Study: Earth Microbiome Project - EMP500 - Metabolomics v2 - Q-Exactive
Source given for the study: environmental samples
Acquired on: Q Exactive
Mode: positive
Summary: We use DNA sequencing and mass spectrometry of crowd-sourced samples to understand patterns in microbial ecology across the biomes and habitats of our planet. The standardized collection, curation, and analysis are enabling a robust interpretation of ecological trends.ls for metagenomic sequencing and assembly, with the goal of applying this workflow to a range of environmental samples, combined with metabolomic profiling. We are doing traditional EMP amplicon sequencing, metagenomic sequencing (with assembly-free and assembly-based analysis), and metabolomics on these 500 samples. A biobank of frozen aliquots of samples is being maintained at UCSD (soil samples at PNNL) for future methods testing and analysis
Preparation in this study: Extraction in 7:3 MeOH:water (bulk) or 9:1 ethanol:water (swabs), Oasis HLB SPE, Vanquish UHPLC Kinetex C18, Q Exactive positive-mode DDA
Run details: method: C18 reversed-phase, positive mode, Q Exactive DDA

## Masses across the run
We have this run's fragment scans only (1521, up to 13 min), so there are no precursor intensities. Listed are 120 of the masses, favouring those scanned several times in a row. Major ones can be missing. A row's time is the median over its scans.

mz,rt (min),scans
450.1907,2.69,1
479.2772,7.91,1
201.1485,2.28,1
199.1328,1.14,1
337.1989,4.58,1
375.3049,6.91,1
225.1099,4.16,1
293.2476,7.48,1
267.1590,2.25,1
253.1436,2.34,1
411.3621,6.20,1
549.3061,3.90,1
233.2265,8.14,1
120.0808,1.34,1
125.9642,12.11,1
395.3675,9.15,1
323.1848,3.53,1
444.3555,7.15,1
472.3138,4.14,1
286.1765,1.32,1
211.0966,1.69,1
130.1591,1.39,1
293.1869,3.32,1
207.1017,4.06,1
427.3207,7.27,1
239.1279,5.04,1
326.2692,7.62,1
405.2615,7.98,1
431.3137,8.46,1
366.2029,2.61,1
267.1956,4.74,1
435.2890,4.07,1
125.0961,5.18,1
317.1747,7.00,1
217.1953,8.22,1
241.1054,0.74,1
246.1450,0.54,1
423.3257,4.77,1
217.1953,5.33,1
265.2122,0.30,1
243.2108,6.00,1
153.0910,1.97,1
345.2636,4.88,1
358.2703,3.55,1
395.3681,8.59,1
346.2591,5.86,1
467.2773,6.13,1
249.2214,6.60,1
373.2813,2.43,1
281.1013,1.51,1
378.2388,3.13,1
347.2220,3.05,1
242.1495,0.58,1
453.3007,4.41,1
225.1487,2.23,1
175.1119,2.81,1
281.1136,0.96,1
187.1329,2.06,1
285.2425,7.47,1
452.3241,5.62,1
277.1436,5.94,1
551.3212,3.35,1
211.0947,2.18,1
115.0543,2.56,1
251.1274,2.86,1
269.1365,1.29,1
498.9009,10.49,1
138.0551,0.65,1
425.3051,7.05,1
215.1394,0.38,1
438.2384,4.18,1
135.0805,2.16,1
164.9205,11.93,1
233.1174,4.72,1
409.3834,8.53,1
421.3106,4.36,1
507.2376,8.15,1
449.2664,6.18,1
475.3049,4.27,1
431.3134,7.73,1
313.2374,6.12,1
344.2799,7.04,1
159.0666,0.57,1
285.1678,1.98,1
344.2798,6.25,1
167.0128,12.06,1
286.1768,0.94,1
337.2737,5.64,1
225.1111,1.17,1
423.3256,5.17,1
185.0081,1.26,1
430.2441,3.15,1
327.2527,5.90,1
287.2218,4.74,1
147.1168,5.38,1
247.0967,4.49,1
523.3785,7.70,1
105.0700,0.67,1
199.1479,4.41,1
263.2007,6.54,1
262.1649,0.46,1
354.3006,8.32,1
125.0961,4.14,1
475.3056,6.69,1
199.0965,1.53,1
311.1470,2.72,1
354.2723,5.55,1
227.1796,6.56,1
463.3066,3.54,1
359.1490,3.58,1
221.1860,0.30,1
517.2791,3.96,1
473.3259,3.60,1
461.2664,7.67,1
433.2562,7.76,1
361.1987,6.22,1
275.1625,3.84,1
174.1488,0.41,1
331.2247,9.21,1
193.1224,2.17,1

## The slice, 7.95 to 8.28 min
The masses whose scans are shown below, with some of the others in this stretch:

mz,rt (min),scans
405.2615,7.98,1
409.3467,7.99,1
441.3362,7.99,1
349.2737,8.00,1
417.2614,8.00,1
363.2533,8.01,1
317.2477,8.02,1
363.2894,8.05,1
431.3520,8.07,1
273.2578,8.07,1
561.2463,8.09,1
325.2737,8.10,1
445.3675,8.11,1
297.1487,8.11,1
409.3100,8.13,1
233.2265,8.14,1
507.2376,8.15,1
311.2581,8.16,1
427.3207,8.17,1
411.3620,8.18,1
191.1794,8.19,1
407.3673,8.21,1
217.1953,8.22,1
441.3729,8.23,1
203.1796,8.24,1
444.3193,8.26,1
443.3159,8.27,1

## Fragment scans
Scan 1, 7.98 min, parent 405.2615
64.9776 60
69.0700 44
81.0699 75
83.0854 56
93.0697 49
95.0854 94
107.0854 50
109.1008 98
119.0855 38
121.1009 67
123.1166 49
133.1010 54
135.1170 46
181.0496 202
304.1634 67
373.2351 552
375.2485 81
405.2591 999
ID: Tentative composition C22H38NaO5+. Estimated probability 0.74.
Annotated peaks: m/z 405.2591 C22H38NaO5+ (precursor); m/z 373.2351 C21H34NaO4+ (CH4O lost); m/z 181.0496 C9H9O4+; m/z 123.1166 C9H15+; m/z 119.0855 C9H11+; m/z 109.1008 C8H13+; m/z 107.0854 C8H11+; m/z 95.0854 C7H11+; m/z 93.0697 C7H9+; m/z 83.0854 C6H11+; m/z 81.0699 C6H9+; m/z 69.0700 C5H9+

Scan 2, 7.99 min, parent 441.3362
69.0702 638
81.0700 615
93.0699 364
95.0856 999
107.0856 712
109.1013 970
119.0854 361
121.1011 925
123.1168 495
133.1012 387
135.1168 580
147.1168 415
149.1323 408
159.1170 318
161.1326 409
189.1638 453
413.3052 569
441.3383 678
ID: Ion formula C29H45O3+; adduct and structure open. Estimated probability 1.00.
Annotated peaks: m/z 441.3383 C29H45O3+ (precursor); m/z 413.3052 C27H41O3+ (C2H4 lost); m/z 189.1638 C14H21+; m/z 149.1323 C11H17+; m/z 123.1168 C9H15+; m/z 119.0854 C9H11+; m/z 109.1013 C8H13+; m/z 107.0856 C8H11+; m/z 95.0856 C7H11+; m/z 93.0699 C7H9+; m/z 81.0700 C6H9+; m/z 69.0702 C5H9+

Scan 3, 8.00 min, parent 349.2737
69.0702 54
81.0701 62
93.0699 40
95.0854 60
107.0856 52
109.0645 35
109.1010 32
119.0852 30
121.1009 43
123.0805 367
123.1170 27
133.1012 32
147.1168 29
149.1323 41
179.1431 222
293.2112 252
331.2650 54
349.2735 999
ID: Ion formula C22H37O3+; adduct and structure open. Estimated probability 0.99.
Annotated peaks: m/z 349.2735 C22H37O3+ (precursor); m/z 293.2112 C18H29O3+ (C4H8 lost); m/z 179.1431 C12H19O+ (C10H18O2 lost); m/z 149.1323 C11H17+; m/z 123.1170 C9H15+; m/z 123.0805 C8H11O+; m/z 119.0852 C9H11+; m/z 109.1010 C8H13+; m/z 109.0645 C7H9O+; m/z 107.0856 C8H11+; m/z 95.0854 C7H11+; m/z 93.0699 C7H9+; m/z 81.0701 C6H9+; m/z 69.0702 C5H9+

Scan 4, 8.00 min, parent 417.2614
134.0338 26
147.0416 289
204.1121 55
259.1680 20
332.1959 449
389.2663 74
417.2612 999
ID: Tentative composition C23H38NaO5+. A better scan would help confirm this. Estimated probability 0.75.
Annotated peaks: m/z 417.2612 C23H38NaO5+ (precursor); m/z 389.2663 C22H38NaO4+ (CO lost); m/z 332.1959 C18H29NaO4+•; m/z 147.0416 C7H8NaO2+

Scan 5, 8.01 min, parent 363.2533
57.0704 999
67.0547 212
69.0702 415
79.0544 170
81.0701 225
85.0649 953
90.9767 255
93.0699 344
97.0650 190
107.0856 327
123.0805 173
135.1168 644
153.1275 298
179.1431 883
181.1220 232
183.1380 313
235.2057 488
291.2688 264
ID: Ion formula C22H35O4+; adduct and structure open. Estimated probability 0.95.
Annotated peaks: m/z 291.2688 C20H35O+ (C2O3 lost); m/z 235.2057 C16H27O+ (C6H8O3 lost); m/z 183.1380 C11H19O2+ (C11H16O2 lost); m/z 181.1220 C11H17O2+ (C11H18O2 lost); m/z 179.1431 C12H19O+ (C10H16O3 lost); m/z 153.1275 C10H17O+; m/z 123.0805 C8H11O+; m/z 107.0856 C8H11+; m/z 97.0650 C6H9O+; m/z 93.0699 C7H9+; m/z 85.0649 C5H9O+; m/z 81.0701 C6H9+; m/z 79.0544 C6H7+; m/z 69.0702 C5H9+; m/z 67.0547 C5H7+; m/z 57.0704 C4H9+

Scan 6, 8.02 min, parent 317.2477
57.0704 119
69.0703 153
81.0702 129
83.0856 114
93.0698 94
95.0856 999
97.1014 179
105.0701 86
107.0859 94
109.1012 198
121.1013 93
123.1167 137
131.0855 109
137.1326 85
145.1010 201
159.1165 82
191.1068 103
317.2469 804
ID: Ion formula C21H33O2+; adduct and structure open. Estimated probability 0.99.
Annotated peaks: m/z 317.2469 C21H33O2+ (precursor); m/z 191.1068 C12H15O2+ (C9H18 lost); m/z 137.1326 C10H17+ (C11H16O2 lost); m/z 123.1167 C9H15+ (C12H18O2 lost); m/z 109.1012 C8H13+; m/z 107.0859 C8H11+; m/z 105.0701 C8H9+; m/z 97.1014 C7H13+; m/z 95.0856 C7H11+; m/z 93.0698 C7H9+; m/z 83.0856 C6H11+; m/z 81.0702 C6H9+; m/z 69.0703 C5H9+; m/z 57.0704 C4H9+

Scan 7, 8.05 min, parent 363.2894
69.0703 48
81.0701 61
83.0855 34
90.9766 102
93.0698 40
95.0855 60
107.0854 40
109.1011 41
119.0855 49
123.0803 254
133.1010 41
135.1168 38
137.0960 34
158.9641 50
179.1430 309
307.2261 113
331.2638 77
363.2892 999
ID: Ion formula C23H39O3+; adduct and structure open. Estimated probability 1.00. Class: Fatty Acyls.
Annotated peaks: m/z 363.2892 C23H39O3+ (precursor); m/z 331.2638 C22H35O2+ (CH4O lost); m/z 307.2261 C19H31O3+ (C4H8 lost); m/z 179.1430 C12H19O+ (C11H20O2 lost); m/z 137.0960 C9H13O+; m/z 123.0803 C8H11O+; m/z 119.0855 C9H11+; m/z 109.1011 C8H13+; m/z 107.0854 C8H11+; m/z 95.0855 C7H11+; m/z 93.0698 C7H9+; m/z 83.0855 C6H11+; m/z 81.0701 C6H9+; m/z 69.0703 C5H9+

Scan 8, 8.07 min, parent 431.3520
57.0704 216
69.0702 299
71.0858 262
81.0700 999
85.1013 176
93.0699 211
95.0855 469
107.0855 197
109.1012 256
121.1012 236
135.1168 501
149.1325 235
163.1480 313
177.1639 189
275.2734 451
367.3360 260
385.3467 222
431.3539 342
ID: Ion formula C28H47O3+; adduct and structure open. Estimated probability 1.00.
Annotated peaks: m/z 431.3539 C28H47O3+ (precursor); m/z 385.3467 C27H45O+ (CH2O2 lost); m/z 367.3360 C27H43+ (CH2O2 + H2O lost); m/z 275.2734 C20H35+ (C8H12O3 lost); m/z 177.1639 C13H21+; m/z 163.1480 C12H19+; m/z 149.1325 C11H17+; m/z 109.1012 C8H13+; m/z 107.0855 C8H11+; m/z 95.0855 C7H11+; m/z 93.0699 C7H9+; m/z 85.1013 C6H13+; m/z 81.0700 C6H9+; m/z 71.0858 C5H11+; m/z 69.0702 C5H9+; m/z 57.0704 C4H9+

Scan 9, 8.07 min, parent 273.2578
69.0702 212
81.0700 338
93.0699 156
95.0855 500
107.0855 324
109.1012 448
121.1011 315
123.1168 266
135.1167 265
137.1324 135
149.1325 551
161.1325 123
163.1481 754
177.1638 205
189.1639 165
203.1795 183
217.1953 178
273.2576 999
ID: Ion formula C20H33+; adduct and structure open. Estimated probability 1.00.
Annotated peaks: m/z 273.2576 C20H33+ (precursor); m/z 217.1953 C16H25+ (C4H8 lost); m/z 203.1795 C15H23+ (C5H10 lost); m/z 189.1639 C14H21+ (C6H12 lost); m/z 177.1638 C13H21+ (C7H12 lost); m/z 163.1481 C12H19+ (C8H14 lost); m/z 149.1325 C11H17+ (C9H16 lost); m/z 137.1324 C10H17+ (C10H16 lost); m/z 123.1168 C9H15+ (C11H18 lost); m/z 109.1012 C8H13+ (C12H20 lost); m/z 107.0855 C8H11+ (C12H22 lost); m/z 95.0855 C7H11+ (C13H22 lost); m/z 93.0699 C7H9+ (C13H24 lost); m/z 81.0700 C6H9+ (C14H24 lost); m/z 69.0702 C5H9+

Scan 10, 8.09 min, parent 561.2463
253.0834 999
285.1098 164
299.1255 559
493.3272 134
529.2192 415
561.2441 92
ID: C31H38NaO8+; most likely C31H38O8 as [M+Na]+. No structure assigned. Estimated probability 0.70.
Ranked candidates for C31H38O8 [M+Na]+: Sterhirsutin G, C=C1C(=O)C(OC(=O)C2(C)CC3CC4C(=O)C(O)=C(COC)C4(C)C3C2)=C2CC3CC(C)(C(=O)O)CC3C12C: 43%; none of these: 57%
Annotated peaks: m/z 561.2441 C31H38NaO8+ (precursor); m/z 529.2192 C30H34NaO7+ (CH4O lost); m/z 299.1255 C16H20NaO4+; m/z 285.1098 C15H18NaO4+; m/z 253.0834 C14H14NaO3+

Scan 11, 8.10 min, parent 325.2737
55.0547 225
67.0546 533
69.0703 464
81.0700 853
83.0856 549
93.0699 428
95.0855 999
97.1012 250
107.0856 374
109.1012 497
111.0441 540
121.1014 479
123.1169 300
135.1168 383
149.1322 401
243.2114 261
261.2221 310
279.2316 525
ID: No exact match. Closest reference: 8-hydroxy-8-(3-octyloxiran-2-yl)octanoic acid, CCCCCCCCC1OC1C(O)CCCCCCC(=O)O ([M+H-H2O]+ 297.2424), shifted by +28.0313 (+C2H4). Ion formula C20H37O3+. Probably C2H4 more (chain two carbons longer, or two methyls); the site is not known. The scaffold is a hypothesis.
Annotated peaks: m/z 279.2316 C18H31O2+ (C2H6O lost); m/z 261.2221 C18H29O+; m/z 243.2114 C18H27+; m/z 149.1322 C11H17+ (C9H20O3 lost); m/z 123.1169 C9H15+; m/z 109.1012 C8H13+; m/z 107.0856 C8H11+; m/z 97.1012 C7H13+; m/z 95.0855 C7H11+; m/z 93.0699 C7H9+; m/z 83.0856 C6H11+; m/z 81.0700 C6H9+; m/z 69.0703 C5H9+; m/z 67.0546 C5H7+; m/z 55.0547 C4H7+

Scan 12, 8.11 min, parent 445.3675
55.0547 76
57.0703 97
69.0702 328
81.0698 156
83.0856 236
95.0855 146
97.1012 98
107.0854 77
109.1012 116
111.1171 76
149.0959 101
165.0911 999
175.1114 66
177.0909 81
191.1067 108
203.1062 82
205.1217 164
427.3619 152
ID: Ion formula C29H49O3+; adduct and structure open. Estimated probability 1.00.
Annotated peaks: m/z 205.1217 C13H17O2+; m/z 203.1062 C13H15O2+; m/z 191.1067 C12H15O2+; m/z 177.0909 C11H13O2+; m/z 175.1114 C12H15O+; m/z 165.0911 C10H13O2+; m/z 149.0959 C10H13O+; m/z 111.1171 C8H15+; m/z 109.1012 C8H13+; m/z 107.0854 C8H11+; m/z 97.1012 C7H13+; m/z 95.0855 C7H11+; m/z 83.0856 C6H11+; m/z 81.0698 C6H9+; m/z 69.0702 C5H9+; m/z 57.0703 C4H9+; m/z 55.0547 C4H7+

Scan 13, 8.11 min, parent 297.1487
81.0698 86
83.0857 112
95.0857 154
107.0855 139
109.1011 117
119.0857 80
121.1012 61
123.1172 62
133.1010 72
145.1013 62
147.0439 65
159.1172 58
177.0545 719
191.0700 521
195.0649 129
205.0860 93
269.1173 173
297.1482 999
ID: C19H21O3+; most likely C19H20O3 as [M+H]+. No structure assigned. Estimated probability 0.77.
Annotated peaks: m/z 297.1482 C19H21O3+ (precursor); m/z 269.1173 C17H17O3+ (C2H4 lost); m/z 205.0860 C12H13O3+ (C7H8 lost); m/z 191.0700 C11H11O3+ (C8H10 lost); m/z 177.0545 C10H9O3+ (C9H12 lost); m/z 147.0439 C9H7O2+ (C10H14O lost); m/z 123.1172 C9H15+ (C10H6O3 lost); m/z 119.0857 C9H11+ (C10H10O3 lost); m/z 109.1011 C8H13+ (C11H8O3 lost); m/z 107.0855 C8H11+ (C11H10O3 lost); m/z 95.0857 C7H11+; m/z 83.0857 C6H11+; m/z 81.0698 C6H9+

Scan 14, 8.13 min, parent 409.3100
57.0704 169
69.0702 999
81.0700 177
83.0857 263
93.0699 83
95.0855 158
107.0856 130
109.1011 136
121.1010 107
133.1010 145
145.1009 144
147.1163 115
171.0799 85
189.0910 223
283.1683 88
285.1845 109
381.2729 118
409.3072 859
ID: Ranked ion formulas (unconfirmed): C28H41O2+, score 0.74. Assuming C28H41O2+: assigned ions: 285.1845 C19H25O2+, 283.1683 C19H23O2+, 189.0910 C12H13O2+, 171.0799 C12H11O+, 109.1011 C8H13+, 107.0856 C8H11+, 95.0855 C7H11+, 93.0699 C7H9+, 83.0857 C6H11+, 81.0700 C6H9+, 69.0702 C5H9+, 57.0704 C4H9+. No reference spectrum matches.

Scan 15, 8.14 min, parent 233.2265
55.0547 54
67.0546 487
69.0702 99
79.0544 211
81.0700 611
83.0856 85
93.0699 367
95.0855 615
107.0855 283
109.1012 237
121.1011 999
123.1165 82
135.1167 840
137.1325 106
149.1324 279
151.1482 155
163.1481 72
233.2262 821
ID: Ion formula C17H29+; adduct and structure open. Estimated probability 1.00.
Annotated peaks: m/z 233.2262 C17H29+ (precursor); m/z 163.1481 C12H19+ (C5H10 lost); m/z 151.1482 C11H19+ (C6H10 lost); m/z 149.1324 C11H17+ (C6H12 lost); m/z 137.1325 C10H17+ (C7H12 lost); m/z 123.1165 C9H15+ (C8H14 lost); m/z 109.1012 C8H13+ (C9H16 lost); m/z 107.0855 C8H11+ (C9H18 lost); m/z 95.0855 C7H11+ (C10H18 lost); m/z 93.0699 C7H9+ (C10H20 lost); m/z 83.0856 C6H11+ (C11H18 lost); m/z 81.0700 C6H9+ (C11H20 lost); m/z 79.0544 C6H7+ (C11H22 lost); m/z 69.0702 C5H9+ (C12H20 lost); m/z 67.0546 C5H7+ (C12H22 lost); m/z 55.0547 C4H7+ (C13H22 lost)

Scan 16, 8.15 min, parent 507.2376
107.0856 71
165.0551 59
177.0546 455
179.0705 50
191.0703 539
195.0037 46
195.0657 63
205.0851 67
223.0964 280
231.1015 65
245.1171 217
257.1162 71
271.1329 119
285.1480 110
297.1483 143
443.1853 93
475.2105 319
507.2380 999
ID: Tentative composition C30H35O7+. Estimated probability 0.55.
Annotated peaks: m/z 507.2380 C30H35O7+ (precursor); m/z 475.2105 C29H31O6+ (CH4O lost); m/z 443.1853 C28H27O5+; m/z 297.1483 C19H21O3+; m/z 285.1480 C18H21O3+; m/z 271.1329 C17H19O3+; m/z 245.1171 C15H17O3+; m/z 231.1015 C14H15O3+; m/z 223.0964 C12H15O4+; m/z 205.0851 C12H13O3+; m/z 195.0657 C10H11O4+; m/z 191.0703 C11H11O3+; m/z 179.0705 C10H11O3+; m/z 177.0546 C10H9O3+; m/z 165.0551 C9H9O3+; m/z 107.0856 C8H11+

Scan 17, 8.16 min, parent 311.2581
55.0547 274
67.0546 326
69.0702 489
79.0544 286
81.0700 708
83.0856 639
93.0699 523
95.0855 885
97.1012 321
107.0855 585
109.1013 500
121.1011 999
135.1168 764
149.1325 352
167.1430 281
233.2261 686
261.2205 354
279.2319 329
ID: Ion formula C19H35O3+; adduct and structure open. Estimated probability 1.00.
Annotated peaks: m/z 279.2319 C18H31O2+ (CH4O lost); m/z 261.2205 C18H29O+; m/z 233.2261 C17H29+ (C2H6O3 lost); m/z 167.1430 C11H19O+ (C8H16O2 lost); m/z 149.1325 C11H17+ (C8H18O3 lost); m/z 109.1013 C8H13+; m/z 107.0855 C8H11+; m/z 97.1012 C7H13+; m/z 95.0855 C7H11+; m/z 93.0699 C7H9+; m/z 83.0856 C6H11+; m/z 81.0700 C6H9+; m/z 79.0544 C6H7+; m/z 69.0702 C5H9+; m/z 67.0546 C5H7+; m/z 55.0547 C4H7+

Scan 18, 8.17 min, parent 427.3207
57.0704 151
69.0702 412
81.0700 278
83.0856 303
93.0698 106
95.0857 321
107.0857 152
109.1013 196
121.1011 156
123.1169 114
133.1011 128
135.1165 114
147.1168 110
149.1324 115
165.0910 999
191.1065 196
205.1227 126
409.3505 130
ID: Ion formula C28H43O3+; adduct and structure open. A better scan would help confirm this. Estimated probability 0.97.
Annotated peaks: m/z 205.1227 C13H17O2+; m/z 191.1065 C12H15O2+; m/z 165.0910 C10H13O2+; m/z 149.1324 C11H17+; m/z 123.1169 C9H15+; m/z 109.1013 C8H13+; m/z 107.0857 C8H11+; m/z 95.0857 C7H11+; m/z 93.0698 C7H9+; m/z 83.0856 C6H11+; m/z 81.0700 C6H9+; m/z 69.0702 C5H9+; m/z 57.0704 C4H9+

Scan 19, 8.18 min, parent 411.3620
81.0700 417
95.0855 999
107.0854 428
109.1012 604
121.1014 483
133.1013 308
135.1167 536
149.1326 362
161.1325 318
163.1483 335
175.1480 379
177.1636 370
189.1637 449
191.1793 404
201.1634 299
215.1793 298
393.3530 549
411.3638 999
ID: C29H47O+; most likely C29H46O as [M+H]+. No structure assigned. Estimated probability 0.82. Class: Steroids and steroid derivatives.
Annotated peaks: m/z 411.3638 C29H47O+ (precursor); m/z 215.1793 C16H23+ (C13H24O lost); m/z 201.1634 C15H21+; m/z 191.1793 C14H23+; m/z 189.1637 C14H21+; m/z 177.1636 C13H21+; m/z 175.1480 C13H19+; m/z 163.1483 C12H19+; m/z 149.1326 C11H17+; m/z 109.1012 C8H13+; m/z 107.0854 C8H11+; m/z 95.0855 C7H11+; m/z 81.0700 C6H9+

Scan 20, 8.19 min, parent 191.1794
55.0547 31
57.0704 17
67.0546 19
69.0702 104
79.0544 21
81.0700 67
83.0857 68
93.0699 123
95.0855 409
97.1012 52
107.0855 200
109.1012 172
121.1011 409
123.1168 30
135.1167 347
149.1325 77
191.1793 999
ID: Ion formula C14H23+; adduct and structure open. Estimated probability 1.00.
Annotated peaks: m/z 191.1793 C14H23+ (precursor); m/z 149.1325 C11H17+ (C3H6 lost); m/z 123.1168 C9H15+ (C5H8 lost); m/z 109.1012 C8H13+ (C6H10 lost); m/z 107.0855 C8H11+ (C6H12 lost); m/z 97.1012 C7H13+ (C7H10 lost); m/z 95.0855 C7H11+ (C7H12 lost); m/z 93.0699 C7H9+ (C7H14 lost); m/z 83.0857 C6H11+ (C8H12 lost); m/z 81.0700 C6H9+ (C8H14 lost); m/z 79.0544 C6H7+ (C8H16 lost); m/z 69.0702 C5H9+ (C9H14 lost); m/z 67.0546 C5H7+ (C9H16 lost); m/z 57.0704 C4H9+ (C10H14 lost); m/z 55.0547 C4H7+ (C10H16 lost)

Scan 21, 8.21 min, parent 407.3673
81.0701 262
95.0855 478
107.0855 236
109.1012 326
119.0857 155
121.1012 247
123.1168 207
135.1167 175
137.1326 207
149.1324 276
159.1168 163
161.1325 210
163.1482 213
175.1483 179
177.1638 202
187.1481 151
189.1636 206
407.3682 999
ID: Ion formula C30H47+; adduct and structure open. Estimated probability 0.91.
Annotated peaks: m/z 407.3682 C30H47+ (precursor); m/z 189.1636 C14H21+; m/z 187.1481 C14H19+; m/z 177.1638 C13H21+; m/z 175.1483 C13H19+; m/z 163.1482 C12H19+; m/z 149.1324 C11H17+; m/z 137.1326 C10H17+; m/z 123.1168 C9H15+; m/z 119.0857 C9H11+; m/z 109.1012 C8H13+; m/z 107.0855 C8H11+; m/z 95.0855 C7H11+; m/z 81.0701 C6H9+

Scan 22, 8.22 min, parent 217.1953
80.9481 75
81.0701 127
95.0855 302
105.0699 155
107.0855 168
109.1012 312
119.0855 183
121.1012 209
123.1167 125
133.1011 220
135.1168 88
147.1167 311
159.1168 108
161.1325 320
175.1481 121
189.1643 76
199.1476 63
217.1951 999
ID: Ion formula C16H25+; adduct and structure open. Estimated probability 1.00.
Annotated peaks: m/z 217.1951 C16H25+ (precursor); m/z 189.1643 C14H21+ (C2H4 lost); m/z 175.1481 C13H19+ (C3H6 lost); m/z 123.1167 C9H15+ (C7H10 lost); m/z 119.0855 C9H11+ (C7H14 lost); m/z 109.1012 C8H13+ (C8H12 lost); m/z 107.0855 C8H11+ (C8H14 lost); m/z 105.0699 C8H9+ (C8H16 lost); m/z 95.0855 C7H11+ (C9H14 lost); m/z 81.0701 C6H9+ (C10H16 lost)

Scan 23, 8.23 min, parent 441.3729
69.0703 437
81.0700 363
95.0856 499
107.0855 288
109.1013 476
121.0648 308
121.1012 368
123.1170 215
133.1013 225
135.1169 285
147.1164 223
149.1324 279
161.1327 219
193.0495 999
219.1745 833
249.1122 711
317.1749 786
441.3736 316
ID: Tentatively 22-Hydoxy-2-hopen-1-one, CC(C)(O)C1CCC2(C)C1CCC1(C)C2CCC2C3(C)C(=O)C=CC(C)(C)C3CCC21C (C30H48O2, [M+H]+). Estimated probability 0.55.
Ranked candidates for C30H48O2 [M+H]+: 22-Hydoxy-2-hopen-1-one, CC(C)(O)C1CCC2(C)C1CCC1(C)C2CCC2C3(C)C(=O)C=CC(C)(C)C3CCC21C: 55%; Soyaspongenol C, CC1(C)C=CC2(C)CCC3(C)C(=CCC4C5(C)CCC(O)C(C)(CO)C5CCC43C)C2C1: 5%; Betulinaldehyde, C=C(C)C1CCC2(C=O)CCC3(C)C(CCC4C5(C)CCC(O)C(C)(C)C5CCC43C)C12: 4%; C=C(C=O)C1CCC2(C)CCC3(C)C(CCC4C5(C)CCC(O)C(C)(C)C5CCC43C)C12: 3%; none of these: 33%
Annotated peaks: m/z 441.3736 C30H49O2+ (precursor); m/z 219.1745 C15H23O+; m/z 149.1324 C11H17+; m/z 123.1170 C9H15+; m/z 121.0648 C8H9O+; m/z 109.1013 C8H13+; m/z 107.0855 C8H11+; m/z 95.0856 C7H11+; m/z 81.0700 C6H9+; m/z 69.0703 C5H9+

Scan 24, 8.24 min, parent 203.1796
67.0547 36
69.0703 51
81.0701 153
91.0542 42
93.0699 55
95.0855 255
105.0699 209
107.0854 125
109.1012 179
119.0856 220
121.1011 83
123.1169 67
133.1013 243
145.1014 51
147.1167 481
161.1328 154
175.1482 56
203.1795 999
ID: Ion formula C15H23+; adduct and structure open. Estimated probability 1.00.
Annotated peaks: m/z 203.1795 C15H23+ (precursor); m/z 175.1482 C13H19+ (C2H4 lost); m/z 123.1169 C9H15+ (C6H8 lost); m/z 119.0856 C9H11+ (C6H12 lost); m/z 109.1012 C8H13+ (C7H10 lost); m/z 107.0854 C8H11+ (C7H12 lost); m/z 105.0699 C8H9+ (C7H14 lost); m/z 95.0855 C7H11+ (C8H12 lost); m/z 93.0699 C7H9+ (C8H14 lost); m/z 91.0542 C7H7+ (C8H16 lost); m/z 81.0701 C6H9+ (C9H14 lost); m/z 69.0703 C5H9+ (C10H14 lost); m/z 67.0547 C5H7+ (C10H16 lost)

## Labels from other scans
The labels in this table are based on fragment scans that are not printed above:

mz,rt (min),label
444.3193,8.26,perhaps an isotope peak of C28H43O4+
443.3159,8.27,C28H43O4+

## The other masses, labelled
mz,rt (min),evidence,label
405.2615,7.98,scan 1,tentatively C22H38NaO5+
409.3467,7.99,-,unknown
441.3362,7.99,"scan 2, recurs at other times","C29H45O3+ (perhaps background, or a peak's tail)"
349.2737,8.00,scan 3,C22H37O3+
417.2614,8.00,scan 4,tentatively C23H38NaO5+
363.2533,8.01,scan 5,C22H35O4+
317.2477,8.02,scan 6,C21H33O2+
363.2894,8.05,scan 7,C23H39O3+
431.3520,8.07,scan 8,C28H47O3+
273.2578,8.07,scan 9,C20H33+
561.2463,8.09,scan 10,probably C31H38O8 [M+Na]+
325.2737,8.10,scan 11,C20H37O3+
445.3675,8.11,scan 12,C29H49O3+
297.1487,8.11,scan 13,probably C19H20O3 [M+H]+
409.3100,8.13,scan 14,unknown
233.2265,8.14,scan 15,C17H29+
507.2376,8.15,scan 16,tentatively C30H35O7+
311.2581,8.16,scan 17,C19H35O3+
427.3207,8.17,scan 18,probably C28H43O3+
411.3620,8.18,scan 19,probably C29H46O [M+H]+
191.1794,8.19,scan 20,C14H23+
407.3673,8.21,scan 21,C30H47+
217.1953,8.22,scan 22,C16H25+
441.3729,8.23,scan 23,"tentatively 22-Hydoxy-2-hopen-1-one, C30H48O2 [M+H]+"
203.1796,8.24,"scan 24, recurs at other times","C15H23+ (perhaps background, or a peak's tail)"